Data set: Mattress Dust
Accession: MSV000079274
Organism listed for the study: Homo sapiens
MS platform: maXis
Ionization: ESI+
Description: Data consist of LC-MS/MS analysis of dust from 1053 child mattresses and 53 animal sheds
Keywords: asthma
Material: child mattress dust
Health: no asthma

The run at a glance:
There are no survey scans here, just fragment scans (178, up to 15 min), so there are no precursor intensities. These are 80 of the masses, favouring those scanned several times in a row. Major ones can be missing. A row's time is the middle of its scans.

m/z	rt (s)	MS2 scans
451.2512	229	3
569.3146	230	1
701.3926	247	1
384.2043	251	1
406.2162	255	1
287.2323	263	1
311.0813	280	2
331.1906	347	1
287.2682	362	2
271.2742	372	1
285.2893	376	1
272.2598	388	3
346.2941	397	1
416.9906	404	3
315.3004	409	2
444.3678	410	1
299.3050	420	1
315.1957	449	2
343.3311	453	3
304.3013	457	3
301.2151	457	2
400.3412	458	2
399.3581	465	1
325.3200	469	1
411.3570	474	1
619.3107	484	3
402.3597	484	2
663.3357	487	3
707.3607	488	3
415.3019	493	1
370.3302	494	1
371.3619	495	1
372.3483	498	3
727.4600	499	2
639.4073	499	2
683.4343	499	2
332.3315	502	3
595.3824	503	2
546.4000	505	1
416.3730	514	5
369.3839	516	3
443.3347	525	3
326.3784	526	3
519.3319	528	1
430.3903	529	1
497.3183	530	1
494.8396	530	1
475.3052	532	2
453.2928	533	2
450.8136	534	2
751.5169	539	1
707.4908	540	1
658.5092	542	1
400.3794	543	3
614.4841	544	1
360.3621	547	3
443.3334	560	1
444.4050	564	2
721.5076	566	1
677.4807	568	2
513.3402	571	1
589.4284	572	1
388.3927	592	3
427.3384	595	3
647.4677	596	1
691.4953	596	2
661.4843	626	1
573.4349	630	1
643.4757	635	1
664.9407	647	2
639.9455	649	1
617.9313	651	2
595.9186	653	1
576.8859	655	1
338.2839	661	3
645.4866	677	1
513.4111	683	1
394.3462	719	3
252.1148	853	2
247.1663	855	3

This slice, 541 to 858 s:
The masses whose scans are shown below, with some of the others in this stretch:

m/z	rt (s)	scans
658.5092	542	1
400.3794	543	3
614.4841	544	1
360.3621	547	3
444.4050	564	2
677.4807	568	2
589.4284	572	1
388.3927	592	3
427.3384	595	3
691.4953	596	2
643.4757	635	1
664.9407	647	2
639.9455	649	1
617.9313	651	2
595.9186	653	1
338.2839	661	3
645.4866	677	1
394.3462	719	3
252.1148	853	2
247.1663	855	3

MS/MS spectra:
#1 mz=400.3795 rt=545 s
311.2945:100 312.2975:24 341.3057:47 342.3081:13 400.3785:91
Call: Likely formula C24H50NO3 ([M]+, ion C24H50NO3+).
Peak assignments: 400.3785: precursor | 341.3057: C21H41O3+ (C3H9N lost) | 311.2945: C20H39O2+ (C4H11NO lost)

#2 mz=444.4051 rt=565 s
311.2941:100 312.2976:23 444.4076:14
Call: Best ion formula, uncertain: C26H54NO4+.
Peak assignments: 444.4076: precursor | 311.2941: C20H39O2+ (C6H15NO2 lost)
Candidates for C26H54NO4 [M]+, with the chance of each: CCCCCCCCCCCCCCCCCC(=O)OCC[N+](C)(C)CCOCCO (in silico) (0.11) | not listed (0.89)

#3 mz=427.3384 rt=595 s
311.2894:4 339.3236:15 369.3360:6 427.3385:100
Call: [M+Na]+ of C23H48O5; a weak lead is 2-[2-[2-(2-pentadecoxyethoxy)ethoxy]ethoxy]ethanol, CCCCCCCCCCCCCCCOCCOCCOCCOCCO or something close to it. Another ion of the same compound would help confirm this.
Peak assignments: 427.3385: precursor | 369.3360: C23H45O3+ | 339.3236: C22H43O2+

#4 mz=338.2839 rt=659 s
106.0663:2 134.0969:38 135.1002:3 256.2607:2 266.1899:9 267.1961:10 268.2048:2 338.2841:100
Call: Likely CC(C)(C)CC(C)(C)c1ccc(Nc2ccc(C(C)(C)C)cc2)cc1 (C24H35N, [M+H]+).
Peak assignments: 338.2841: precursor | 268.2048: C19H26N+ (piece *C(C)(C)c1ccc(Nc2ccc(C(C)(C)C)cc2)cc1) | 266.1899: C19H24N+ (piece *C(C)(C)c1ccc(Nc2ccc(C(C)(C)C)cc2)cc1) | 134.0969: C9H12N+ | 106.0663: C7H8N+
Candidates for C24H35N [M+H]+, with the chance of each: CC(C)(C)CC(C)(C)c1ccc(Nc2ccc(C(C)(C)C)cc2)cc1 (0.75) | not listed (0.25)

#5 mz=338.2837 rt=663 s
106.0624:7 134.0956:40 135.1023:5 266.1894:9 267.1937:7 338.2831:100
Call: Likely CC(C)(C)CC(C)(C)c1ccc(Nc2ccc(C(C)(C)C)cc2)cc1 (C24H35N, [M+H]+).
Peak assignments: 338.2831: precursor | 266.1894: C19H24N+ (piece *C(C)(C)c1ccc(Nc2ccc(C(C)(C)C)cc2)cc1) | 134.0956: C9H12N+
Candidates for C24H35N [M+H]+, with the chance of each: CC(C)(C)CC(C)(C)c1ccc(Nc2ccc(C(C)(C)C)cc2)cc1 (0.75) | not listed (0.25)

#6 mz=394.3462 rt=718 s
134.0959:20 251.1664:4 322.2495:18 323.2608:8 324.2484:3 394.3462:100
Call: [M+H]+ of C28H43N; best candidate, uncertain: DODPA, CC(C)(C)CC(C)(C)c1ccc(Nc2ccc(C(C)(C)CC(C)(C)C)cc2)cc1. Likely class: Benzene and substituted derivatives.
Peak assignments: 394.3462: precursor | 322.2495: C23H32N+ (C5H12 lost) | 134.0959: C9H12N+
Candidates for C28H43N [M+H]+, with the chance of each: DODPA, CC(C)(C)CC(C)(C)c1ccc(Nc2ccc(C(C)(C)CC(C)(C)C)cc2)cc1 (0.68) | CCCCCC(C)(C)c1ccc(Nc2ccc(C(C)(C)CCCCC)cc2)cc1 (0.12) | CCC(C)(C)C(C)(C)c1ccc(Nc2ccc(C(C)(C)C(C)(C)CC)cc2)cc1 (0.04) | not listed (0.16)

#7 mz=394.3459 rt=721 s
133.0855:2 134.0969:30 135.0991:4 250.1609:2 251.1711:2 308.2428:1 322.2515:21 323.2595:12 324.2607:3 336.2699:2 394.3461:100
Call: [M+H]+ of C28H43N; best candidate, uncertain: DODPA, CC(C)(C)CC(C)(C)c1ccc(Nc2ccc(C(C)(C)CC(C)(C)C)cc2)cc1.
Peak assignments: 394.3461: precursor | 336.2699: C24H34N+ (C4H10 lost) | 322.2515: C23H32N+ (C5H12 lost) | 134.0969: C9H12N+
Candidates for C28H43N [M+H]+, with the chance of each: DODPA, CC(C)(C)CC(C)(C)c1ccc(Nc2ccc(C(C)(C)CC(C)(C)C)cc2)cc1 (0.70) | CCCCCC(C)(C)c1ccc(Nc2ccc(C(C)(C)CCCCC)cc2)cc1 (0.12) | CCC(C)(C)C(C)(C)c1ccc(Nc2ccc(C(C)(C)C(C)(C)CC)cc2)cc1 (0.04) | not listed (0.14)

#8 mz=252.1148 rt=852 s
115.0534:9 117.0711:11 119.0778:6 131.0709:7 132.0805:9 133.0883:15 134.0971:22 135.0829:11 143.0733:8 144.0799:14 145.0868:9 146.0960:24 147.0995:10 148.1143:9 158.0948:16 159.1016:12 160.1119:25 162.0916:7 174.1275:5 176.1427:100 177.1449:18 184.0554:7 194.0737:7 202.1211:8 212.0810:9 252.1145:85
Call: Tentative formulas, best first: C14H19ClNO+ 0.23.

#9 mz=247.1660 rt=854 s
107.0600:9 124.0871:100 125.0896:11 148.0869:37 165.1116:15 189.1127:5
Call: Best ion formula, uncertain: C12H19N6+.
Peak assignments: 189.1127: C10H13N4+ (C2H6N2 lost) | 165.1116: C8H13N4+ (C4H6N2 lost) | 148.0869: C8H10N3+ (C4H9N3 lost) | 124.0871: C6H10N3+ (C6H9N3 lost) | 107.0600: C6H7N2+ (C6H12N4 lost)

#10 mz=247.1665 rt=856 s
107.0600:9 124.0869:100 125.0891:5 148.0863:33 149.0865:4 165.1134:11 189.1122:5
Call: Best ion formula, uncertain: C12H19N6+.
Peak assignments: 189.1122: C10H13N4+ (C2H6N2 lost) | 165.1134: C8H13N4+ (C4H6N2 lost) | 148.0863: C8H10N3+ (C4H9N3 lost) | 124.0869: C6H10N3+ (C6H9N3 lost) | 107.0600: C6H7N2+ (C6H12N4 lost)

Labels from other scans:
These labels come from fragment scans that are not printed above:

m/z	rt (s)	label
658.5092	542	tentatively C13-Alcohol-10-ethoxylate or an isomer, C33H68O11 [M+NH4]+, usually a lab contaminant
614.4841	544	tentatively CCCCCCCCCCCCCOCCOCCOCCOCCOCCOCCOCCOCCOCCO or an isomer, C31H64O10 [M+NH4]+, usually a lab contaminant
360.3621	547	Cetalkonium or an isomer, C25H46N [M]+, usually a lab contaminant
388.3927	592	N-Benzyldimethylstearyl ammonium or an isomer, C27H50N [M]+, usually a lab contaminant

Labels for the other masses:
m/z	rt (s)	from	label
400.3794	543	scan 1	probably C24H50NO3 [M]+
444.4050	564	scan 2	tentatively C26H54NO4+
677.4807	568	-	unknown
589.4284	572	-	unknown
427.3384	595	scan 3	tentatively 2-[2-[2-(2-pentadecoxyethoxy)ethoxy]ethoxy]ethanol or an isomer, C23H48O5 [M+Na]+, usually a lab contaminant
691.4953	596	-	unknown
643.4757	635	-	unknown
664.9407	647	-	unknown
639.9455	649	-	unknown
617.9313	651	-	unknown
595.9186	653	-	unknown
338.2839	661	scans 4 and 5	likely CC(C)(C)CC(C)(C)c1ccc(Nc2ccc(C(C)(C)C)cc2)cc1, C24H35N [M+H]+, usually a lab contaminant
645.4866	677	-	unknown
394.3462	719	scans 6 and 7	tentatively DODPA, C28H43N [M+H]+, usually a lab contaminant
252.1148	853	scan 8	unknown
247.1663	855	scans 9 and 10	tentatively C12H19N6+